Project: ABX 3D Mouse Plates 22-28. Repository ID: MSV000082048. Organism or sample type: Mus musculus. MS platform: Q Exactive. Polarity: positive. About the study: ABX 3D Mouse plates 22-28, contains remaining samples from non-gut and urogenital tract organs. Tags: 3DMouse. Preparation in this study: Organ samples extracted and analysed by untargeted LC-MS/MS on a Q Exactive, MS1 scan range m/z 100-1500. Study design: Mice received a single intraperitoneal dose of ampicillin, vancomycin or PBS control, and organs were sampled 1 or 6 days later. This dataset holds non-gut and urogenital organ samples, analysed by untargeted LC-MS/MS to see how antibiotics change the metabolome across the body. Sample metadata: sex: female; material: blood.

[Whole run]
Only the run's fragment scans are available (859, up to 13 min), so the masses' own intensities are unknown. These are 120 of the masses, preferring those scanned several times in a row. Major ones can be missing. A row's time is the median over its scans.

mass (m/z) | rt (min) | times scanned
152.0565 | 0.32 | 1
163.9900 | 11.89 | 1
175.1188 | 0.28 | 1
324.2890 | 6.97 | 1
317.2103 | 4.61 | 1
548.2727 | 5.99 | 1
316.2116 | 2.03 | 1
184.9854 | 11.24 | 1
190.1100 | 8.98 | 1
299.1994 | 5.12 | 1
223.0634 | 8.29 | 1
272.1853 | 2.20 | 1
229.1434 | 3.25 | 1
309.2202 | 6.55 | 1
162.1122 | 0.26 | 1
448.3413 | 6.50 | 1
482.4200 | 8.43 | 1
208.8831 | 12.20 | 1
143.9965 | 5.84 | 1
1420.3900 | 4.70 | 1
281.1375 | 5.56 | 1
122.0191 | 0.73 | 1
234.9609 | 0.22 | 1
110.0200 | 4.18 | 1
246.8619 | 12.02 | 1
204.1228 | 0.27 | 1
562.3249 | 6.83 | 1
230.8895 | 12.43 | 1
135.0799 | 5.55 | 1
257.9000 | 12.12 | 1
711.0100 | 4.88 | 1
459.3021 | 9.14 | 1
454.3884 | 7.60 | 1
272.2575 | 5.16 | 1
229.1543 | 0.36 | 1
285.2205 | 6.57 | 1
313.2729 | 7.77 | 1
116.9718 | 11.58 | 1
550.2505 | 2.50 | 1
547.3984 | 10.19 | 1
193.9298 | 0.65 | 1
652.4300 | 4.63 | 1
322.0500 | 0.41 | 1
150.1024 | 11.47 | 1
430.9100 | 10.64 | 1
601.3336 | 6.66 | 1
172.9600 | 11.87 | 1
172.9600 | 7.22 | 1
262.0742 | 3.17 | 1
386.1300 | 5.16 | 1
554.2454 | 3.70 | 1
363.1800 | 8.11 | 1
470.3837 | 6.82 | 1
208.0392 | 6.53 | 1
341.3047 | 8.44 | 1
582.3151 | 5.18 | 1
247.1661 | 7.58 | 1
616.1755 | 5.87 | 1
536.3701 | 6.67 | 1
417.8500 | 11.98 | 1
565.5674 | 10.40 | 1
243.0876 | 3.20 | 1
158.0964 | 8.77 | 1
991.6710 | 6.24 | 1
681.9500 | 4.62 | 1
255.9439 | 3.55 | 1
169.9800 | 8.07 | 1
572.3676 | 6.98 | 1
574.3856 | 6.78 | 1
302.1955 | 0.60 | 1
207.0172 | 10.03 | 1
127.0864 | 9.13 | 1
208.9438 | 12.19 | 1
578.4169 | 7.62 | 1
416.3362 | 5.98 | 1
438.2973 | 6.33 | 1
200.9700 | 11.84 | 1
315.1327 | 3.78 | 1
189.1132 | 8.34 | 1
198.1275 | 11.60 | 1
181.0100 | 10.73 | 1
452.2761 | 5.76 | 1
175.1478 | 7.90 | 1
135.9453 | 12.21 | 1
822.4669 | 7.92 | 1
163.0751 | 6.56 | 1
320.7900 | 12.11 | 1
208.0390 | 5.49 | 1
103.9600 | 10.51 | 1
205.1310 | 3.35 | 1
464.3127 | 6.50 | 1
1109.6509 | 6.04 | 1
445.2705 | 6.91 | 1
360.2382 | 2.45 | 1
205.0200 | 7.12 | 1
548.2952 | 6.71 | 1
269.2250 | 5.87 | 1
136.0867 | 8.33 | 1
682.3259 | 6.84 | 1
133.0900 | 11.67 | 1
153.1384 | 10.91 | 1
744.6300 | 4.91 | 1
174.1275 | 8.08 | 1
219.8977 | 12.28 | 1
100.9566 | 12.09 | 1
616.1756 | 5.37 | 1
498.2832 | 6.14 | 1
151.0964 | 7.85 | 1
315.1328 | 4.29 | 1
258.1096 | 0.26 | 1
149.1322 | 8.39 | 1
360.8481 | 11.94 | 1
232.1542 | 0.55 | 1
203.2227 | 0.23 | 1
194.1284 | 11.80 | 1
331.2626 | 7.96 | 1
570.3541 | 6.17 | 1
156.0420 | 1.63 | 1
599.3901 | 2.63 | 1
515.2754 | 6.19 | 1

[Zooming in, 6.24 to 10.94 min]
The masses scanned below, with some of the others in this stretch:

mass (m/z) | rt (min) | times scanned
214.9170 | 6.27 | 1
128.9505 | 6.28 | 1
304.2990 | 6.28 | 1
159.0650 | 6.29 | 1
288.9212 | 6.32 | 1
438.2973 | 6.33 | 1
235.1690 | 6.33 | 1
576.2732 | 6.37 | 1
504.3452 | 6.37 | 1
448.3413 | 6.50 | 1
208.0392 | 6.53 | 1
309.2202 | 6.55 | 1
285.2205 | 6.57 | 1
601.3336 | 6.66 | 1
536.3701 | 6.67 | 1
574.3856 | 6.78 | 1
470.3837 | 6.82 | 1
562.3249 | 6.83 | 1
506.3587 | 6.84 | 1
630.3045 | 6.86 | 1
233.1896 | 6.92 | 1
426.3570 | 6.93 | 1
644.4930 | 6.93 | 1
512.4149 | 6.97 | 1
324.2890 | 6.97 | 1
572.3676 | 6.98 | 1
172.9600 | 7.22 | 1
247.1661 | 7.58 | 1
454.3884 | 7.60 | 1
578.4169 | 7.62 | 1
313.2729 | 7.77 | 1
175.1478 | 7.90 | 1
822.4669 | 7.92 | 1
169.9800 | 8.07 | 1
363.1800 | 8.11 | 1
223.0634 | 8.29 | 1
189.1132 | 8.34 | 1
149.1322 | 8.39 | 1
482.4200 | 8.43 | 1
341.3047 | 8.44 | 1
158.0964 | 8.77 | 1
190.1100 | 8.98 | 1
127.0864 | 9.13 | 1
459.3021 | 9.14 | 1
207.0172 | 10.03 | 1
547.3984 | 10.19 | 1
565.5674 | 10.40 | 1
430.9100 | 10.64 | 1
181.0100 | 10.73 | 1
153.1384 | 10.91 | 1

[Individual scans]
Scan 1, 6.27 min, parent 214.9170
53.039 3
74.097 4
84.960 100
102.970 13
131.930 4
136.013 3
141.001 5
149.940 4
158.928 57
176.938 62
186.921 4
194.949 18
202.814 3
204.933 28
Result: Reads as inorganic or metal-containing ion.

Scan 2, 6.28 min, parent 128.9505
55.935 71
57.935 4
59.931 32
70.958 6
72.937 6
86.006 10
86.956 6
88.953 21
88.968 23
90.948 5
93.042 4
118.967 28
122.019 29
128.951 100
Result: Reads as inorganic or metal-containing ion.

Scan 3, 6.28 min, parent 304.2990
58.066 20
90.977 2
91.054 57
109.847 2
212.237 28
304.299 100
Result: [M]+ of C21H38N; probably Benzododecinium, CCCCCCCCCCCC[N+](C)(C)Cc1ccccc1 or a near isomer. Likely class: Benzene and substituted derivatives.
Fragment ions:
- 58.066 C3H8N+
- 91.054 C7H7+
- 212.237 C14H30N+ (loss of C7H8)
- 304.299 C21H38N+ precursor

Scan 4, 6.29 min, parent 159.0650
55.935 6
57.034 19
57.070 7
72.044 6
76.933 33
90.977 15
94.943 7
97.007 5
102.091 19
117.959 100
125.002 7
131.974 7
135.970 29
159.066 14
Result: Ion formula probably C7H11O4+. A better scan would help confirm this. Some main peaks are unassigned, so the spectrum may be mixed.

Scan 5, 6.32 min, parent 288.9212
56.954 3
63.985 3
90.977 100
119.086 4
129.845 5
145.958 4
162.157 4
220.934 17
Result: Reads as inorganic or metal-containing ion.

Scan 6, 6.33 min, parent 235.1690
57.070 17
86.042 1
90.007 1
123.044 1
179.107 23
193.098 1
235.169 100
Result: [M+H]+ of C15H22O2, probably 3,5-Ditert-butyl-4-hydroxybenzaldehyde, CC(C)(C)c1cc(C=O)cc(C(C)(C)C)c1O.
Chance of each structure for C15H22O2 [M+H]+:
- 3,5-Ditert-butyl-4-hydroxybenzaldehyde, CC(C)(C)c1cc(C=O)cc(C(C)(C)C)c1O 88%
- 3,5-Di-tert-butylsalicylaldehyde, CC(C)(C)c1cc(C=O)c(O)c(C(C)(C)C)c1 6%
- something else 6%
Fragment ions:
- 57.070 C4H9+
- 123.044 C7H7O2+
- 179.107 C11H15O2+ (loss of C4H8)
- 235.169 C15H23O2+ precursor

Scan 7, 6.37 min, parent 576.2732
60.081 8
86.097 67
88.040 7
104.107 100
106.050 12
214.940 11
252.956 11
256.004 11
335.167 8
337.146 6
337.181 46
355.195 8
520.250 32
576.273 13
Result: Fragments with one fitting formula: 106.050 C3H8NO3+, 104.107 C5H14NO+, 88.040 C3H6NO2+, 86.097 C5H12N+, 60.081 C3H10N+. Often a marker: 104.107 (choline), 86.097 (leucine or isoleucine immonium); isomers are possible.

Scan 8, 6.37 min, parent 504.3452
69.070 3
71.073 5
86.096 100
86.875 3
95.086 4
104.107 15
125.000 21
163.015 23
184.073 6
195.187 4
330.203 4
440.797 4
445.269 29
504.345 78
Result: Ion formula probably C26H51NO6P+. Likely class: Glycerophospholipids.
Fragment ions:
- 86.096 C5H12N+
- 104.107 C5H14NO+
- 125.000 C2H6O4P+
- 163.015 C5H8O4P+
- 184.073 C5H15NO4P+
- 445.269 C23H42O6P+ (loss of C3H9N)
- 504.345 C26H51NO6P+ precursor

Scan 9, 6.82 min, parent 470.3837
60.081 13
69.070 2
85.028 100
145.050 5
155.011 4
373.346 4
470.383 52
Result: [M+H]+ of CAR 20:1;O, C27H51NO5 (rule-based lipid annotation). Only the carbons, unsaturation and extra oxygens of the chain are known.
Fragment ions:
- 60.081 C3H10N+
- 85.028 C4H5O2+
- 145.050 C6H9O4+
- 470.383 C27H52NO5+ precursor

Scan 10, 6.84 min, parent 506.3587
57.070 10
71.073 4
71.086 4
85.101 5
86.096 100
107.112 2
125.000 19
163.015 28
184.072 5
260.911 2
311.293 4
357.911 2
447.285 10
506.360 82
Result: Ion formula C26H53NO6P+; adduct and structure open. Likely class: Glycerophospholipids.
Fragment ions:
- 57.070 C4H9+
- 71.086 C5H11+
- 85.101 C6H13+
- 86.096 C5H12N+
- 125.000 C2H6O4P+
- 163.015 C5H8O4P+
- 184.072 C5H15NO4P+
- 447.285 C23H44O6P+ (loss of C3H9N)
- 506.360 C26H53NO6P+ precursor

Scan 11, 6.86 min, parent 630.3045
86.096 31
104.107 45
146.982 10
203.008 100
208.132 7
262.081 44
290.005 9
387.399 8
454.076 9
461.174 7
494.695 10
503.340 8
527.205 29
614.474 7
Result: Fragments with one fitting formula: 104.107 C5H14NO+, 86.096 C5H12N+. Often a marker: 104.107 (choline), 86.096 (leucine or isoleucine immonium); isomers are possible.

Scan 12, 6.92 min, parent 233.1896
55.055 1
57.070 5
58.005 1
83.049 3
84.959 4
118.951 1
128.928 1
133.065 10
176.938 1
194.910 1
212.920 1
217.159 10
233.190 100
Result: C16H25O+; most likely C16H24O as [M+H]+. No structure assigned.
Chance of each structure for C16H24O [M+H]+:
- p-Octylacetophenone, CCCCCCCCc1ccc(C(C)=O)cc1 48%
- something else 52%
Fragment ions:
- 55.055 C4H7+
- 57.070 C4H9+
- 83.049 C5H7O+
- 133.065 C9H9O+
- 217.159 C15H21O+ (loss of CH4)
- 233.190 C16H25O+ precursor

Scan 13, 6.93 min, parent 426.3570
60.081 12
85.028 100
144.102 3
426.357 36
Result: Ion formula C25H48NO4+; adduct and structure open. Likely class: Fatty Acyls.
Fragment ions:
- 60.081 C3H10N+
- 85.028 C4H5O2+
- 426.357 C25H48NO4+ precursor

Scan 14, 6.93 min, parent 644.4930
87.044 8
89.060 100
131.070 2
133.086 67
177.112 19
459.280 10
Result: C32H70NO11+; most likely C32H66O11 as [M+NH4]+. No structure assigned. Likely class: Organooxygen compounds.
Chance of each structure for C32H66O11 [M+NH4]+:
- CCCCCCCCCCCCOCCOCCOCCOCCOCCOCCOCCOCCOCCOCCO 37%
- CC(C)CC(C)CC(CC(C)C)OCCOCCOCCOCCOCCOCCOCCOCCOCCOCCO 6%
- CCCCCCCCCCC(C)OCCOCCOCCOCCOCCOCCOCCOCCOCCOCCO (in silico) 4%
- something else 53%
Fragment ions:
- 87.044 C4H7O2+
- 89.060 C4H9O2+
- 133.086 C6H13O3+
- 177.112 C8H17O4+
- 459.280 C20H43O11+

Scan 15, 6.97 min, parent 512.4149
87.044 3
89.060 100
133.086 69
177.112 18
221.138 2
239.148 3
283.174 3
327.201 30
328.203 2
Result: C26H58NO8+; most likely C26H54O8 as [M+NH4]+. No structure assigned. Likely class: Organooxygen compounds.
Fragment ions:
- 89.060 C4H9O2+
- 133.086 C6H13O3+
- 177.112 C8H17O4+
- 327.201 C14H31O8+

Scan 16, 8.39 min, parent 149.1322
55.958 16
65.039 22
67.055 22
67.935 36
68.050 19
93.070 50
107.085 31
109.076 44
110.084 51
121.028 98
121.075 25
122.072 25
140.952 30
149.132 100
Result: Ion formula C11H17+; adduct and structure open. A better scan would help confirm this.

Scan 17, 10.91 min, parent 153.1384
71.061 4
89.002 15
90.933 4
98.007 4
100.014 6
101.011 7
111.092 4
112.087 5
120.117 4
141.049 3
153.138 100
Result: Ion formula probably C9H17N2+. A better scan would help confirm this.

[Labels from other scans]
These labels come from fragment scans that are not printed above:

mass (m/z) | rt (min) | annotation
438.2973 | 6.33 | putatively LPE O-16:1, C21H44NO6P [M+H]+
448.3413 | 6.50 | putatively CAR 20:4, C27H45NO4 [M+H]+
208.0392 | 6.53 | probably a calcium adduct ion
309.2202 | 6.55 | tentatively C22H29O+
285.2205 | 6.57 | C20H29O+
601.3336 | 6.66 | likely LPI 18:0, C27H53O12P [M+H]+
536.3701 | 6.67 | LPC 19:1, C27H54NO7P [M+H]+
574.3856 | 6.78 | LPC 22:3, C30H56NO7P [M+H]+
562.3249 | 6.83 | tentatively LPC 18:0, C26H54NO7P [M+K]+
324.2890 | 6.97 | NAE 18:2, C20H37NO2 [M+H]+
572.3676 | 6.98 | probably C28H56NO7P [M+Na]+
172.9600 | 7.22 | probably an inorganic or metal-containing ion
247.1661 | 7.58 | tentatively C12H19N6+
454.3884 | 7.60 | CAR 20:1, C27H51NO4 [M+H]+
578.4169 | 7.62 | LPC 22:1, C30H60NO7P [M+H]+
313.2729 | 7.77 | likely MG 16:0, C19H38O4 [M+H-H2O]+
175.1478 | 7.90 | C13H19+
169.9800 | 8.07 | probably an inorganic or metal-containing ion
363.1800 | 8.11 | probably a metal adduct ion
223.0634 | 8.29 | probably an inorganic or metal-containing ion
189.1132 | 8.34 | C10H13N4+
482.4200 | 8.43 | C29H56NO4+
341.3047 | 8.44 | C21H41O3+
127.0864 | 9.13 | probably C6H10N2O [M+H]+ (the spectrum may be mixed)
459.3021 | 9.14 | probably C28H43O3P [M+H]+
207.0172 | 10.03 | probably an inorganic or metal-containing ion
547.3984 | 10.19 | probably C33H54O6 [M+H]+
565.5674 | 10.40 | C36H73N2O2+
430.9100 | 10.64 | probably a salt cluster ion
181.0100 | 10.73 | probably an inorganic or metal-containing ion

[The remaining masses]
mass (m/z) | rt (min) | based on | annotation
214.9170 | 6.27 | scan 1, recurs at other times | probably an inorganic or metal-containing ion (perhaps background, or a peak's tail)
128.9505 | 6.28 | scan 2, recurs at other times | probably an inorganic or metal-containing ion (perhaps background, or a peak's tail)
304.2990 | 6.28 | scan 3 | likely Benzododecinium or an isomer, C21H38N [M]+, usually a lab contaminant
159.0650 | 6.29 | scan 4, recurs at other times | tentatively C7H11O4+ (the spectrum may be mixed) (perhaps background, or a peak's tail)
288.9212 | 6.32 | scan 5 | probably an inorganic or metal-containing ion
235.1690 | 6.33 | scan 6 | likely 3,5-Ditert-butyl-4-hydroxybenzaldehyde, C15H22O2 [M+H]+, usually a lab contaminant
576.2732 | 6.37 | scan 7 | unknown
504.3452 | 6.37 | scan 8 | tentatively C26H51NO6P+
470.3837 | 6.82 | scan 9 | CAR 20:1;O, C27H51NO5 [M+H]+
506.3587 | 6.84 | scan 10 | C26H53NO6P+
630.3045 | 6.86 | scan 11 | unknown
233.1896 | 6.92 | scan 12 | probably C16H24O [M+H]+
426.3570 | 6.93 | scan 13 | C25H48NO4+
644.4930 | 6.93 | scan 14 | probably C32H66O11 [M+NH4]+, in a PEG-type series, so probably a contaminant
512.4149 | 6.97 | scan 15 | probably C26H54O8 [M+NH4]+, in a PEG-type series, so probably a contaminant
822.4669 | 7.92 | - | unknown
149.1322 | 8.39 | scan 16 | probably C11H17+
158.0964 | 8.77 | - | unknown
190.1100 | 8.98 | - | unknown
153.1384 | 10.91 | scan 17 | tentatively C9H17N2+